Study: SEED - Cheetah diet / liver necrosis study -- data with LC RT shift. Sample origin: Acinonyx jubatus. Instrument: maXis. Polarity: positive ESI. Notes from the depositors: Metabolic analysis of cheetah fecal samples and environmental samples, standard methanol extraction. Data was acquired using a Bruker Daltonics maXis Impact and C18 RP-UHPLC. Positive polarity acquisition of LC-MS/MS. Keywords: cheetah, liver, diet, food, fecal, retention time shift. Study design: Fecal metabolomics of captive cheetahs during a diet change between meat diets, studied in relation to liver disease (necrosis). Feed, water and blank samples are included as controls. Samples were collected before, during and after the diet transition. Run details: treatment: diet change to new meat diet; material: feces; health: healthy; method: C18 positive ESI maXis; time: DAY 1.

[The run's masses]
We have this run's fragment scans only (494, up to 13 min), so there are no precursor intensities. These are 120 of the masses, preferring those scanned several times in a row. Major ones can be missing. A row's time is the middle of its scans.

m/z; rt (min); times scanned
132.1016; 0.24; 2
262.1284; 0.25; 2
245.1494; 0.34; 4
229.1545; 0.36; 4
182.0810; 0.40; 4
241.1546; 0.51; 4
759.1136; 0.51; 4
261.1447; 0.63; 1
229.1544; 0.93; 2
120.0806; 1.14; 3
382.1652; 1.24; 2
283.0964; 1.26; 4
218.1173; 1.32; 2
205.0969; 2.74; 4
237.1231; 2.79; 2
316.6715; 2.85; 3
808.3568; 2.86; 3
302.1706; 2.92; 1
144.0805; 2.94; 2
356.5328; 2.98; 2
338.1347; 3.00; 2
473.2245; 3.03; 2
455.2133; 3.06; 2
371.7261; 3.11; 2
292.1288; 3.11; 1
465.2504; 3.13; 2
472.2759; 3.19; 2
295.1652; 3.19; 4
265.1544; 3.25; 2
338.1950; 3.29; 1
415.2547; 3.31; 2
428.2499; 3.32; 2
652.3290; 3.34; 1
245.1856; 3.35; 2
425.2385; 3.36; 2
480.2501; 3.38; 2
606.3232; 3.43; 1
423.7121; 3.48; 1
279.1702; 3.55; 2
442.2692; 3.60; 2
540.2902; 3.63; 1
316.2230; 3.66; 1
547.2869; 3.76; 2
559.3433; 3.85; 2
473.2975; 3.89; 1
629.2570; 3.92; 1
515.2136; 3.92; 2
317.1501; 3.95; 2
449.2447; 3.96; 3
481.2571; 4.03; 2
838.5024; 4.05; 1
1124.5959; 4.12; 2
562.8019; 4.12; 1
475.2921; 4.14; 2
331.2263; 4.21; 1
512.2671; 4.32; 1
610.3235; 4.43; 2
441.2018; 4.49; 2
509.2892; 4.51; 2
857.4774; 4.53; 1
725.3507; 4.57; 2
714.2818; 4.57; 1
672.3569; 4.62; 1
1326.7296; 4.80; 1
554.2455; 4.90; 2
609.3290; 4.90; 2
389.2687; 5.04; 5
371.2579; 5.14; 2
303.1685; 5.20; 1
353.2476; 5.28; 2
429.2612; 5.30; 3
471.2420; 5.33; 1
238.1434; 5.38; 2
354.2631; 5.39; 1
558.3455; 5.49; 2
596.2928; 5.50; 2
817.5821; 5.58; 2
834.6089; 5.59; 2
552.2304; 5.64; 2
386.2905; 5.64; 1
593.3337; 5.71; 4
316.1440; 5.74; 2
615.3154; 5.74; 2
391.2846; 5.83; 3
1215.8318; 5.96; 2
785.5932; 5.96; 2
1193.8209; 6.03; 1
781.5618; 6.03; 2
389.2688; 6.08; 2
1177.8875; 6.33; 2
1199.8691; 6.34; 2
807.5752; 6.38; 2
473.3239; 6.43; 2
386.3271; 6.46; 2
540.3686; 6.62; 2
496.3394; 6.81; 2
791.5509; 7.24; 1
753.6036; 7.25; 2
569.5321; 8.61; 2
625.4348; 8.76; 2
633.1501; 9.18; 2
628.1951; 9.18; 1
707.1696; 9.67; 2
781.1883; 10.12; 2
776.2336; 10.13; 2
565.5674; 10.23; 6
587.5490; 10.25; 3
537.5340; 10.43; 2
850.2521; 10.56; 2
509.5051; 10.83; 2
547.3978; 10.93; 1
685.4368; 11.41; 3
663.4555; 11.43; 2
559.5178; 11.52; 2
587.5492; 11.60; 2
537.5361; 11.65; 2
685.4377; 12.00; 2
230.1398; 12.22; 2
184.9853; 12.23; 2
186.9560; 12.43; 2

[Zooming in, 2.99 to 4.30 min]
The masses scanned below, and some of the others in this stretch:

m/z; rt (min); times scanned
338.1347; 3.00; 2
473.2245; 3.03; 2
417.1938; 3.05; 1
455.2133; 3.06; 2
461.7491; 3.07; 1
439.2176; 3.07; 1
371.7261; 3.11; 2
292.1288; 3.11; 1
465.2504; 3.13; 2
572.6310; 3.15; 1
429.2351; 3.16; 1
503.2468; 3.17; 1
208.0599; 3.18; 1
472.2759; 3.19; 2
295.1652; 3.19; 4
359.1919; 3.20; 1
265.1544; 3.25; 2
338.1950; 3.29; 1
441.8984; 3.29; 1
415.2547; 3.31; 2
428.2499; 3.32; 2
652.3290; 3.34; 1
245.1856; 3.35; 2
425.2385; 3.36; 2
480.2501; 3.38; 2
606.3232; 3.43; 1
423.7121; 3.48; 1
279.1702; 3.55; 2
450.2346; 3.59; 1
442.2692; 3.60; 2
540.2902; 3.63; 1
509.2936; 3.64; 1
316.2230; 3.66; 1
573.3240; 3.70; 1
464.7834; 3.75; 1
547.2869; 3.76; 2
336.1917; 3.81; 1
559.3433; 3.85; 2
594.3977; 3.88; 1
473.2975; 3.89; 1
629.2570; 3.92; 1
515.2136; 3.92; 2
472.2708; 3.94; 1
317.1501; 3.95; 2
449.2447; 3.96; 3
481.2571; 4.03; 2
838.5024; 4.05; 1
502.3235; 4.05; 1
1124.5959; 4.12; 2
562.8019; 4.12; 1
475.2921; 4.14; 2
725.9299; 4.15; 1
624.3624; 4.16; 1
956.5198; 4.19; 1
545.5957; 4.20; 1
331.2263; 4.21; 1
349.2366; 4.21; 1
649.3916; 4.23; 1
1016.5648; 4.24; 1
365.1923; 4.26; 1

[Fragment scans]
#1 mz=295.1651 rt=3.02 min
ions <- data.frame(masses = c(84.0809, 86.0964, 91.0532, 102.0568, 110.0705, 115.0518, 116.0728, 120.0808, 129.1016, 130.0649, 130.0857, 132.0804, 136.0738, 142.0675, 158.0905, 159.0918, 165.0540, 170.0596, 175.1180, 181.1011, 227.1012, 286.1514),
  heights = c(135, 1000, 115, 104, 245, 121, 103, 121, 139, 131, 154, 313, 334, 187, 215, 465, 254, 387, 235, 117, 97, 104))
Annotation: C15H23N2O4+; most likely C15H22N2O4 as [M+H]+. No structure assigned. Confidence 0.76.
Chance of each structure for C15H22N2O4 [M+H]+: 14% H-Leu-Tyr-OH, CC(C)CC(N)C(=O)NC(Cc1ccc(O)cc1)C(=O)O; 86% other
Assigned peaks: 84.0809 = C5H10N+; 86.0964 = C5H12N+; 91.0532 = C7H7+; 120.0808 = C8H10N+; 129.1016 = C6H13N2O+; 130.0649 = C9H8N+; 130.0857 = C6H12NO2+; 132.0804 = C9H10N+; 159.0918 = C10H11N2+; 165.0540 = C9H9O3+; 181.1011 = C14H13+

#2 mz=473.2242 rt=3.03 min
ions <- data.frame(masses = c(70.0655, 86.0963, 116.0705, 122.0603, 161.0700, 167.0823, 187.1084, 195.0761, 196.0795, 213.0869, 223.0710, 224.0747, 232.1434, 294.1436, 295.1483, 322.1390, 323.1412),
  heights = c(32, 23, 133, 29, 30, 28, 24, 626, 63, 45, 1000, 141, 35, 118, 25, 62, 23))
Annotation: Ion formula C20H33N4O9+; adduct and structure open. This ion alone may not settle the call. Confidence 0.92.
Assigned peaks: 116.0705 = C5H10NO2+; 195.0761 = C9H11N2O3+; 213.0869 = C9H13N2O4+; 223.0710 = C10H11N2O4+; 294.1436 = C14H20N3O4+; 322.1390 = C15H20N3O5+

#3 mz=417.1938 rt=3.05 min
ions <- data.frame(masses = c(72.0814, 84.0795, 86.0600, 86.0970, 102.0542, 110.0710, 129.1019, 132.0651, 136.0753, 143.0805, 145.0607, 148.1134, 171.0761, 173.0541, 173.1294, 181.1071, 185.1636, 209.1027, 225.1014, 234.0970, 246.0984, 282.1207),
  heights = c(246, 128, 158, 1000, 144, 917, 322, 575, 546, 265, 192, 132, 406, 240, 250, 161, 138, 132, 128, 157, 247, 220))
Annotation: Low-mass fragments fit 171.0761 C7H11N2O3+, 145.0607 C5H9N2O3+, 136.0753 C8H10NO+, 132.0651 C5H10NO3+, 129.1019 C6H13N2O+, 110.0710 C5H8N3+, 102.0542 C4H8NO2+, 86.0600 C4H8NO+. Often a marker: 136.0753 (tyrosine immonium), 110.0710 (histidine immonium); isomers are possible. No confident formula. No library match.

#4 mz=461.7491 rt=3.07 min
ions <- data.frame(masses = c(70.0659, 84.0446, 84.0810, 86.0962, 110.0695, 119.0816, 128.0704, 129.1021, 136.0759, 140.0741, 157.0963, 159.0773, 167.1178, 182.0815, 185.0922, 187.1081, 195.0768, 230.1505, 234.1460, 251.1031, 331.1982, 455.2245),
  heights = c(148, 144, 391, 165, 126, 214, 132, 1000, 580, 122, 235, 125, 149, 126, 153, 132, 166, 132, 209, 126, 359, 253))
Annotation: Low-mass fragments fit 167.1178 C9H15N2O+, 136.0759 C8H10NO+, 129.1021 C6H13N2O+, 128.0704 C6H10NO2+, 119.0816 C4H11N2O2+, 86.0962 C5H12N+, 84.0810 C5H10N+, 84.0446 C4H6NO+. Often a marker: 136.0759 (tyrosine immonium), 86.0962 (leucine or isoleucine immonium), 84.0810 (lysine or pipecolate immonium); isomers are possible. No confident formula. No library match.

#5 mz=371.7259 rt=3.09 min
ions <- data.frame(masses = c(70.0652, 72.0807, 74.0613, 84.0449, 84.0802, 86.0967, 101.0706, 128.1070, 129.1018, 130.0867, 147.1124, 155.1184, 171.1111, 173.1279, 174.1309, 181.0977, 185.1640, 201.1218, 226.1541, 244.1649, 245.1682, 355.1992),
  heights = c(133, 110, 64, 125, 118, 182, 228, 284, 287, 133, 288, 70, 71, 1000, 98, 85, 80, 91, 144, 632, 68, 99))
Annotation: Low-mass fragments fit 147.1124 C6H15N2O2+, 130.0867 C6H12NO2+, 129.1018 C6H13N2O+, 128.1070 C7H14NO+, 101.0706 C4H9N2O+, 86.0967 C5H12N+, 84.0802 C5H10N+, 84.0449 C4H6NO+, 72.0807 C4H10N+, 70.0652 C4H8N+. Often a marker: 86.0967 (leucine or isoleucine immonium); isomers are possible. No confident formula. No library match.

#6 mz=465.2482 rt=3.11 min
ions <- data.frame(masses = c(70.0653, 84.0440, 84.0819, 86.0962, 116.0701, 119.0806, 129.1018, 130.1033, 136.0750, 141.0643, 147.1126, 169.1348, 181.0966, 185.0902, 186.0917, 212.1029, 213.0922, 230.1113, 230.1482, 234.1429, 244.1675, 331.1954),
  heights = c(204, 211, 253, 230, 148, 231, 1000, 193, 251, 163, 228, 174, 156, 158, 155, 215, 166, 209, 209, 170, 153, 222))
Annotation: Low-mass fragments fit 147.1126 C6H15N2O2+, 129.1018 C6H13N2O+, 116.0701 C5H10NO2+, 86.0962 C5H12N+, 84.0440 C4H6NO+, 70.0653 C4H8N+. Often a marker: 86.0962 (leucine or isoleucine immonium), 84.0440 (glutamate or glutamine fragment), 70.0653 (proline immonium); isomers are possible. No confident formula. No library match.

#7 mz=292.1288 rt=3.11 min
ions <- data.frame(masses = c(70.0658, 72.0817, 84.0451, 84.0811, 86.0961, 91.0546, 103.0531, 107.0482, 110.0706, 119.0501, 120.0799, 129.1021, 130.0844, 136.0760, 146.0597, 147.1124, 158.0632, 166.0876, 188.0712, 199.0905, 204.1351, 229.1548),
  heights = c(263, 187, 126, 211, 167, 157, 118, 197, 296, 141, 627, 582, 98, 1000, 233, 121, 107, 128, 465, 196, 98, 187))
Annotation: Ion formula C14H18N3O4+; adduct and structure open. Confidence 0.93.
Assigned peaks: 70.0658 = C4H8N+; 72.0817 = C4H10N+; 84.0451 = C4H6NO+; 84.0811 = C5H10N+; 86.0961 = C5H12N+; 91.0546 = C7H7+; 107.0482 = C7H7O+; 110.0706 = C5H8N3+; 120.0799 = C8H10N+; 129.1021 = C6H13N2O+; 136.0760 = C8H10NO+; 146.0597 = C9H8NO+; 188.0712 = C11H10NO2+

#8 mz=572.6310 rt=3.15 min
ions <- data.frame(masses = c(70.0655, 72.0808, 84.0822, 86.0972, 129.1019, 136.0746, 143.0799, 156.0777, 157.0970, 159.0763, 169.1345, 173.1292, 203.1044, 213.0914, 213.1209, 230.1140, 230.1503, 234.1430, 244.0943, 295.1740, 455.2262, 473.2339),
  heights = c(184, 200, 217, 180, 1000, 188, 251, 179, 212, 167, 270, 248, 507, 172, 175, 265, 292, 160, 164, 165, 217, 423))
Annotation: Low-mass fragments fit 159.0763 C6H11N2O3+, 157.0970 C7H13N2O2+, 129.1019 C6H13N2O+, 72.0808 C4H10N+, 70.0655 C4H8N+. Often a marker: 70.0655 (proline immonium); isomers are possible. No confident formula. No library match.

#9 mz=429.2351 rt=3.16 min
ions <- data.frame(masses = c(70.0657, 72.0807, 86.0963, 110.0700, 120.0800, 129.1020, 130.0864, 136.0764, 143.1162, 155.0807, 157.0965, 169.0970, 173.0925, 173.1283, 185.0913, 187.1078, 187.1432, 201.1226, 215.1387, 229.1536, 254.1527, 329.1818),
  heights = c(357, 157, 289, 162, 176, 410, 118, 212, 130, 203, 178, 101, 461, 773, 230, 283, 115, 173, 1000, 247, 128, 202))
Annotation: C19H33N4O7+; most likely C19H32N4O7 as [M+H]+. No structure assigned. A better scan would help confirm this. Confidence 0.76.
Chance of each structure for C19H32N4O7 [M+H]+: 16% CC(C)C(N)C(=O)NC(CC(=O)O)C(=O)N1CCCC1C(=O)NC(C(=O)O)C(C)C (in silico); 84% other
Assigned peaks: 70.0657 = C4H8N+; 72.0807 = C4H10N+; 86.0963 = C5H12N+; 120.0800 = C8H10N+; 129.1020 = C6H13N2O+; 130.0864 = C6H12NO2+; 136.0764 = C8H10NO+; 155.0807 = C7H11N2O2+; 157.0965 = C7H13N2O2+; 169.0970 = C8H13N2O2+; 173.0925 = C7H13N2O3+; 173.1283 = C8H17N2O2+; 185.0913 = C8H13N2O3+; 187.1078 = C8H15N2O3+; 187.1432 = C9H19N2O2+; 201.1226 = C9H17N2O3+; 215.1387 = C10H19N2O3+; 229.1536 = C11H21N2O3+; 254.1527 = C17H20NO+; 329.1818 = C14H25N4O5+

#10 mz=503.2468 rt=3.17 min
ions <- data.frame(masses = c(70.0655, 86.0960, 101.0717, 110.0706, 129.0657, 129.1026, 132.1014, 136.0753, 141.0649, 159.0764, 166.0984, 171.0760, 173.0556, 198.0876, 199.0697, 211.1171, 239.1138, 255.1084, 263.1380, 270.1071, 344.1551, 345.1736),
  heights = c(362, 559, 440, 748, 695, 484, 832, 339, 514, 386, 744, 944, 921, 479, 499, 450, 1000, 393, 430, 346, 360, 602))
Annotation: Low-mass fragments fit 173.0556 C6H9N2O4+, 171.0760 C7H11N2O3+, 159.0764 C6H11N2O3+, 136.0753 C8H10NO+, 132.1014 C6H14NO2+, 129.1026 C6H13N2O+, 129.0657 C5H9N2O2+, 110.0706 C5H8N3+, 86.0960 C5H12N+, 70.0655 C4H8N+. Often a marker: 136.0753 (tyrosine immonium), 110.0706 (histidine immonium), 86.0960 (leucine or isoleucine immonium); isomers are possible. No confident formula. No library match.

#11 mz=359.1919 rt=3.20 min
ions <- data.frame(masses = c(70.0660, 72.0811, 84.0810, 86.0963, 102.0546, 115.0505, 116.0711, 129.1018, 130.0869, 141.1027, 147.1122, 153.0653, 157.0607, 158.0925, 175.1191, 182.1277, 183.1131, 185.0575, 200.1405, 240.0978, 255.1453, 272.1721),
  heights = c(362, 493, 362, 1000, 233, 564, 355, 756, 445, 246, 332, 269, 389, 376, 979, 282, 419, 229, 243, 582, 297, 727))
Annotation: Tentative composition C15H27N4O6+. A better scan would help confirm this. Confidence 0.68.
Assigned peaks: 70.0660 = C4H8N+; 72.0811 = C4H10N+; 84.0810 = C5H10N+; 86.0963 = C5H12N+; 102.0546 = C4H8NO2+; 115.0505 = C4H7N2O2+; 116.0711 = C5H10NO2+; 129.1018 = C6H13N2O+; 130.0869 = C6H12NO2+; 141.1027 = C7H13N2O+; 147.1122 = C6H15N2O2+; 153.0653 = C7H9N2O2+; 157.0607 = C6H9N2O3+; 158.0925 = C6H12N3O2+; 175.1191 = C6H15N4O2+; 182.1277 = C9H16N3O+; 183.1131 = C9H15N2O2+; 185.0575 = C10H7N3O+•; 240.0978 = C10H14N3O4+; 255.1453 = C11H19N4O3+

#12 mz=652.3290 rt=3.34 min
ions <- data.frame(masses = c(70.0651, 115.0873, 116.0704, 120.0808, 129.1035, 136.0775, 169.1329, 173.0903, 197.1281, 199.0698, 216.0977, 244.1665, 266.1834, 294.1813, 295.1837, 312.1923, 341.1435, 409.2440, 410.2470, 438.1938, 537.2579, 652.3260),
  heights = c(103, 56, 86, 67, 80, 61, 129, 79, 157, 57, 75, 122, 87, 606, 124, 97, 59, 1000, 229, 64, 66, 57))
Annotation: C29H46N7O10+; most likely C29H45N7O10 as [M+H]+. No structure assigned. Confidence 0.95.
Assigned peaks: 70.0651 = C4H8N+; 115.0873 = C5H11N2O+; 116.0704 = C5H10NO2+; 120.0808 = C8H10N+; 169.1329 = C9H17N2O+; 197.1281 = C10H17N2O2+; 216.0977 = C8H14N3O4+; 294.1813 = C15H24N3O3+; 341.1435 = C13H25O10+; 438.1938 = C14H28N7O9+; 652.3260 = C29H46N7O10+ (precursor)

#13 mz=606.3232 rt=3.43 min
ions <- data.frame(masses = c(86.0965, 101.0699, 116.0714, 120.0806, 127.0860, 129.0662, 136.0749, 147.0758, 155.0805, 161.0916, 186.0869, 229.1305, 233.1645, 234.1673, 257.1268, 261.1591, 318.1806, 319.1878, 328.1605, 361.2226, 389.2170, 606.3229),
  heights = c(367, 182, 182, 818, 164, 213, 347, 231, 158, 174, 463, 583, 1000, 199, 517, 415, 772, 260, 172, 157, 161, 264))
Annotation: C28H44N7O8+; most likely C28H43N7O8 as [M+H]+. No structure assigned. Confidence 0.94.
Assigned peaks: 86.0965 = C5H12N+; 116.0714 = C5H10NO2+; 120.0806 = C8H10N+; 127.0860 = C6H11N2O+; 129.0662 = C5H9N2O2+; 136.0749 = C8H10NO+; 147.0758 = C5H11N2O3+; 155.0805 = C7H11N2O2+; 161.0916 = C6H13N2O3+; 186.0869 = C7H12N3O3+; 233.1645 = C14H21N2O+; 257.1268 = C13H15N5O+•; 261.1591 = C15H21N2O2+; 318.1806 = C17H24N3O3+; 319.1878 = C15H23N6O2+; 328.1605 = C13H22N5O5+; 606.3229 = C28H44N7O8+ (precursor)

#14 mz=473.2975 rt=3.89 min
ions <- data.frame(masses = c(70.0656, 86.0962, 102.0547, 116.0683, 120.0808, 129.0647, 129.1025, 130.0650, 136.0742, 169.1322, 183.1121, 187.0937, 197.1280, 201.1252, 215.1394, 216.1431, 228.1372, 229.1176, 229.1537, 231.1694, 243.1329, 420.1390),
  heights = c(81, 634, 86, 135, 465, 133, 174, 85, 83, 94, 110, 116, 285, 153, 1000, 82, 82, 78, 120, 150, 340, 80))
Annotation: C22H41N4O7+; most likely C22H40N4O7 as [M+H]+. No structure assigned. Confidence 0.93.
Assigned peaks: 70.0656 = C4H8N+; 86.0962 = C5H12N+; 102.0547 = C4H8NO2+; 120.0808 = C8H10N+; 129.0647 = C5H9N2O2+; 129.1025 = C6H13N2O+; 130.0650 = C9H8N+; 183.1121 = C9H15N2O2+; 197.1280 = C10H17N2O2+; 201.1252 = C12H15N3+•; 215.1394 = C10H19N2O3+; 228.1372 = C15H18NO+; 229.1176 = C10H17N2O4+; 229.1537 = C11H21N2O3+; 231.1694 = C11H23N2O3+; 243.1329 = C11H19N2O4+

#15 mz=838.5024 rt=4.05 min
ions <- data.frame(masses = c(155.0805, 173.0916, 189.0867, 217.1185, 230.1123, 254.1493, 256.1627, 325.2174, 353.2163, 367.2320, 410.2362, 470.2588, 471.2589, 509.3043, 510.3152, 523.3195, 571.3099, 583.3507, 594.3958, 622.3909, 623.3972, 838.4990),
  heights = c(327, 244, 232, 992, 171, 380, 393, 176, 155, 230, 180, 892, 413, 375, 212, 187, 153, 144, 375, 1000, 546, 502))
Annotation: Low-mass fragments fit 173.0916 C7H13N2O3+. No confident formula. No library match.

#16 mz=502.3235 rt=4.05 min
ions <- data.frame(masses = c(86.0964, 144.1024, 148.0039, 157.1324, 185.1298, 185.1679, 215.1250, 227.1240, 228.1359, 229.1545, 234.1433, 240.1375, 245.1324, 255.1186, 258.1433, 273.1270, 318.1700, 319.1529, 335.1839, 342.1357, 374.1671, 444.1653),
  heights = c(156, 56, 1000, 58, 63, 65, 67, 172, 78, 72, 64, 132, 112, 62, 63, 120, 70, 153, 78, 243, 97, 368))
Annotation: Tentative composition C23H44N5O7+. The call may need more than this one scan.

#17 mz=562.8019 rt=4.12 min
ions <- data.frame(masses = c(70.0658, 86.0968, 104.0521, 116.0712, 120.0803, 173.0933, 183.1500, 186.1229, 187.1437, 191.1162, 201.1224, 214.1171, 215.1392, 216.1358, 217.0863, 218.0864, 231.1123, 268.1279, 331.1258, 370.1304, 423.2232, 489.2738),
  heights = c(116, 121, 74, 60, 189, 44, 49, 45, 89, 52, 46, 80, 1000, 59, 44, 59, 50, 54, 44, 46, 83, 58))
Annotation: Low-mass fragments fit 120.0803 C8H10N+, 86.0968 C5H12N+. Often a marker: 120.0803 (phenylalanine immonium); isomers are possible. No confident formula. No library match.

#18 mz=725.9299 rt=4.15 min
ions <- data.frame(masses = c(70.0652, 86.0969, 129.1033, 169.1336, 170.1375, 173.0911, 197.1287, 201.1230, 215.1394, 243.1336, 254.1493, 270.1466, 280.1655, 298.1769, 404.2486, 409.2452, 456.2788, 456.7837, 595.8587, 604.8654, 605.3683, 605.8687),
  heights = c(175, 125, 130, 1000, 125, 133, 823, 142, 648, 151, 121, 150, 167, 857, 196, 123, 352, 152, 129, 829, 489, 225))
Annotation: Low-mass fragments fit 169.1336 C9H17N2O+, 86.0969 C5H12N+, 70.0652 C4H8N+. Often a marker: 70.0652 (proline immonium); isomers are possible. No confident formula. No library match.

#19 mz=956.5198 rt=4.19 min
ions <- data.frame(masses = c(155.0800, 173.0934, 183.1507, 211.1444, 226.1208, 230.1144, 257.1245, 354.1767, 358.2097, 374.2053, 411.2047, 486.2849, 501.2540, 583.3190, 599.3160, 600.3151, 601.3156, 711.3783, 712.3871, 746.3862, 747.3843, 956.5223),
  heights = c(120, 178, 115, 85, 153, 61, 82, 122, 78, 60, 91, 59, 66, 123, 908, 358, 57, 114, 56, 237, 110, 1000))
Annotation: Tentative composition C48H78NO18+. This ion alone may not settle the call. Confidence 0.53.
Assigned peaks: 354.1767 = C14H28NO9+; 411.2047 = C24H29NO5+•; 486.2849 = C28H40NO6+; 501.2540 = C21H41O13+; 600.3151 = C33H46NO9+; 711.3783 = C33H59O16+; 746.3862 = C40H58O13+•; 747.3843 = C39H57NO13+•; 956.5223 = C48H78NO18+ (precursor)

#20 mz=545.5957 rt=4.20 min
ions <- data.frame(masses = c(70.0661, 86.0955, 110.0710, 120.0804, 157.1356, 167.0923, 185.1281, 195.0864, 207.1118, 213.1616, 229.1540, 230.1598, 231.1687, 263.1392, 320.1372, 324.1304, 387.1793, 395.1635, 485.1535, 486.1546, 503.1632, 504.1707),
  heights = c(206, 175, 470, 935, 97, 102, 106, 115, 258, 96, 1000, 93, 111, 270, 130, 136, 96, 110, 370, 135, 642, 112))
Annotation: Low-mass fragments fit 167.0923 C7H11N4O+, 120.0804 C8H10N+, 110.0710 C5H8N3+. Often a marker: 120.0804 (phenylalanine immonium), 110.0710 (histidine immonium); isomers are possible. No confident formula. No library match.

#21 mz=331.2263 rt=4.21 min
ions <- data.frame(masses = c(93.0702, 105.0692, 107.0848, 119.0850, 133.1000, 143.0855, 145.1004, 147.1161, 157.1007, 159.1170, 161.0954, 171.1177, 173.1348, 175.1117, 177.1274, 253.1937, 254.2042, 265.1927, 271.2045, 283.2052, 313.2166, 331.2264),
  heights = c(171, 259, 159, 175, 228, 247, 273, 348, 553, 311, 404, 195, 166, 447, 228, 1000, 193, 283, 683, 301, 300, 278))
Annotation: Ion formula C21H31O3+; adduct and structure open. Confidence 1.00.
Chance of each structure for C21H30O3 [M+H]+: 11% CC(=O)OC1CCC2(C)C(CCC3C4=CCC(=O)C4(C)CCC32)C1; 7% CC(=O)OC1CCC2(C)C(CCC3C4=CC(=O)CC4(C)CCC32)C1; 5% CC(=O)OC1CCC2(C)C(CCC3C4CCC(=O)C(C)=C4CC32)C1; 4% CC(=O)OC1CCC2(C)C3=CC(=O)C4(C)CCCC4C3CCC2C1; 73% other
Assigned peaks: 93.0702 = C7H9+; 105.0692 = C8H9+; 107.0848 = C8H11+; 119.0850 = C9H11+; 133.1000 = C10H13+; 143.0855 = C11H11+; 145.1004 = C11H13+; 147.1161 = C11H15+; 157.1007 = C12H13+; 159.1170 = C12H15+; 161.0954 = C11H13O+; 175.1117 = C12H15O+; 177.1274 = C12H17O+; 271.2045 = C19H27O+ (C2H4O2 lost); 283.2052 = C20H27O+ (CH4O2 lost); 313.2166 = C21H29O2+ (H2O lost); 331.2264 = C21H31O3+ (precursor)

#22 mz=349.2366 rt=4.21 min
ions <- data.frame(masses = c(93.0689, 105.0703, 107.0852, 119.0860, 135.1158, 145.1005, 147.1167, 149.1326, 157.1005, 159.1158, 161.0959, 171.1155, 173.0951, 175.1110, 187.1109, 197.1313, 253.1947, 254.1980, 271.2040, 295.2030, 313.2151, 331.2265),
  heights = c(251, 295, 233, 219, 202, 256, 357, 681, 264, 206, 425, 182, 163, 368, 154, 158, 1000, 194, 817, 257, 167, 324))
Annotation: C21H33O4+; most likely C21H32O4 as [M+H]+. No structure assigned. Confidence 0.81.
Chance of each structure for C21H32O4 [M+H]+: 44% CC(=O)C1(O)CCC2C3CCC4CC(O)CCC4(C)C3C(=O)CC21C; 30% Alfadolone, CC12CC(=O)C3C(CCC4CC(O)CCC43C)C1CCC2C(=O)CO; 6% CC(=O)C1(O)CCC2C3CC(=O)C4CC(O)CCC4(C)C3CCC21C; 20% other
Assigned peaks: 93.0689 = C7H9+; 105.0703 = C8H9+; 107.0852 = C8H11+; 119.0860 = C9H11+; 135.1158 = C10H15+; 145.1005 = C11H13+; 147.1167 = C11H15+; 149.1326 = C11H17+; 157.1005 = C12H13+; 159.1158 = C12H15+; 161.0959 = C11H13O+; 173.0951 = C12H13O+; 175.1110 = C12H15O+; 187.1109 = C13H15O+; 253.1947 = C19H25+; 313.2151 = C21H29O2+ (2 H2O lost); 331.2265 = C21H31O3+ (H2O lost)

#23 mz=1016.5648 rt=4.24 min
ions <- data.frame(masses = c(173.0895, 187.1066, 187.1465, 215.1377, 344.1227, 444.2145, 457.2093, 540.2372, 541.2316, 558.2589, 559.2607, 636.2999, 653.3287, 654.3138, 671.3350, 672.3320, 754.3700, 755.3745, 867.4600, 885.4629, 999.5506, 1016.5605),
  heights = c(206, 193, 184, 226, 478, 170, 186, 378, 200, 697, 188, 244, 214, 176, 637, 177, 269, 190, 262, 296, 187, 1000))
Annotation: Tentative composition C44H78N11O16+. Confidence 0.65.
Assigned peaks: 187.1066 = C8H15N2O3+; 755.3745 = C29H55N8O15+; 1016.5605 = C44H78N11O16+ (precursor)

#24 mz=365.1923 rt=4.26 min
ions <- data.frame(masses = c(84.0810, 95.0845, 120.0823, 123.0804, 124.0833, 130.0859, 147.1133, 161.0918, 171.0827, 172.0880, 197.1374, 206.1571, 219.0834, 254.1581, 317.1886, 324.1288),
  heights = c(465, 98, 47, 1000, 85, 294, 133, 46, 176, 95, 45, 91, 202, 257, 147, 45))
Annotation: C16H33N2O3S2+; most likely C16H32N2O3S2 as [M+H]+. No structure assigned. Confidence 0.76.
Chance of each structure for C16H32N2O3S2 [M+H]+: 18% CSCCC(CCCCC(=O)NCCCCC(N)C(=O)O)SC (in silico); 82% other
Assigned peaks: 84.0810 = C5H10N+; 95.0845 = C7H11+; 123.0804 = C8H11O+; 130.0859 = C6H12NO2+; 147.1133 = C6H15N2O2+; 161.0918 = C6H13N2O3+; 171.0827 = C9H15OS+; 206.1571 = C10H24NOS+; 317.1886 = C15H29N2O3S+ (CH4S lost)

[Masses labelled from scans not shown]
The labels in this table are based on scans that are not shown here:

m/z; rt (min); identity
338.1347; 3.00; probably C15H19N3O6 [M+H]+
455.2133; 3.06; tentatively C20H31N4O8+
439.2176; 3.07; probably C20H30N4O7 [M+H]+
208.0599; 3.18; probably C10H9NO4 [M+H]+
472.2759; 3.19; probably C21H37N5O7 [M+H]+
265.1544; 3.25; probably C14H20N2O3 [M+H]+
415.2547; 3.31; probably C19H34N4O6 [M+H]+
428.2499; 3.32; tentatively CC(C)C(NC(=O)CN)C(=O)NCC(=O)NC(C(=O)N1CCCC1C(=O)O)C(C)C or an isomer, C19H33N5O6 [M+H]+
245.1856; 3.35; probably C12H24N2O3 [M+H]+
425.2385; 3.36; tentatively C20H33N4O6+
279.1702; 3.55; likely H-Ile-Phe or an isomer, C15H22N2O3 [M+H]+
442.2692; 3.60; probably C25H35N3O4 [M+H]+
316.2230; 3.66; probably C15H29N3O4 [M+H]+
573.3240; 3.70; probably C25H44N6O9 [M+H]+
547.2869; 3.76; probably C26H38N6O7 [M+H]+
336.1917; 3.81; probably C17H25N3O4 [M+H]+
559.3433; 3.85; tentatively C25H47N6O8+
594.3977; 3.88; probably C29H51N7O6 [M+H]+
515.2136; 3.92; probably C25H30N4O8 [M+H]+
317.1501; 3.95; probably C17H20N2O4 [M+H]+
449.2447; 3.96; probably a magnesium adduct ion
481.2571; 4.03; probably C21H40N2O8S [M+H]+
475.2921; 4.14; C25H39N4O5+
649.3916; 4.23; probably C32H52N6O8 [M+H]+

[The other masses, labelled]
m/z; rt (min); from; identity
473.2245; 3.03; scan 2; probably C20H33N4O9+
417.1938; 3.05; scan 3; no label
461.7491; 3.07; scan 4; no label
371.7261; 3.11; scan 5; no label
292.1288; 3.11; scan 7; C14H18N3O4+
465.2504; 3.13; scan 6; no label
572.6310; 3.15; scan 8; no label
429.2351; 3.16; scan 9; probably C19H32N4O7 [M+H]+
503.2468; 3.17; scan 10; no label
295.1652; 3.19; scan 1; probably C15H22N2O4 [M+H]+
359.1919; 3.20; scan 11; tentatively C15H27N4O6+
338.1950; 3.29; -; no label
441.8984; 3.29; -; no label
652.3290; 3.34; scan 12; probably C29H45N7O10 [M+H]+
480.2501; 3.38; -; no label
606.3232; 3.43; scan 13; probably C28H43N7O8 [M+H]+
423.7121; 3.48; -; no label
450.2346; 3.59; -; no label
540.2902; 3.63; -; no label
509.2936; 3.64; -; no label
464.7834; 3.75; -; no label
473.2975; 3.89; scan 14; probably C22H40N4O7 [M+H]+
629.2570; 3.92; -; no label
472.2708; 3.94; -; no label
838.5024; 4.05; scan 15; no label
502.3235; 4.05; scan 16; tentatively C23H44N5O7+
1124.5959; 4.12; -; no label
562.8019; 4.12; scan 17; no label
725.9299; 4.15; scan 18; no label
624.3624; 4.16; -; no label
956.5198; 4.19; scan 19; tentatively C48H78NO18+
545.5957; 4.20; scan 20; no label
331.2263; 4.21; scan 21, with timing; probably [M+H-H2O]+ of the molecule that gives 349.2366 (C21H32O4)
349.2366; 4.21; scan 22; probably C21H32O4 [M+H]+
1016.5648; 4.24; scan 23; tentatively C44H78N11O16+
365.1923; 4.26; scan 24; probably C16H32N2O3S2 [M+H]+

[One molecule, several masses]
- At 4.21 min, 2 masses probably come from one molecule, C21H32O4: 349.2366 [M+H]+ and 331.2263 [M+H-H2O]+.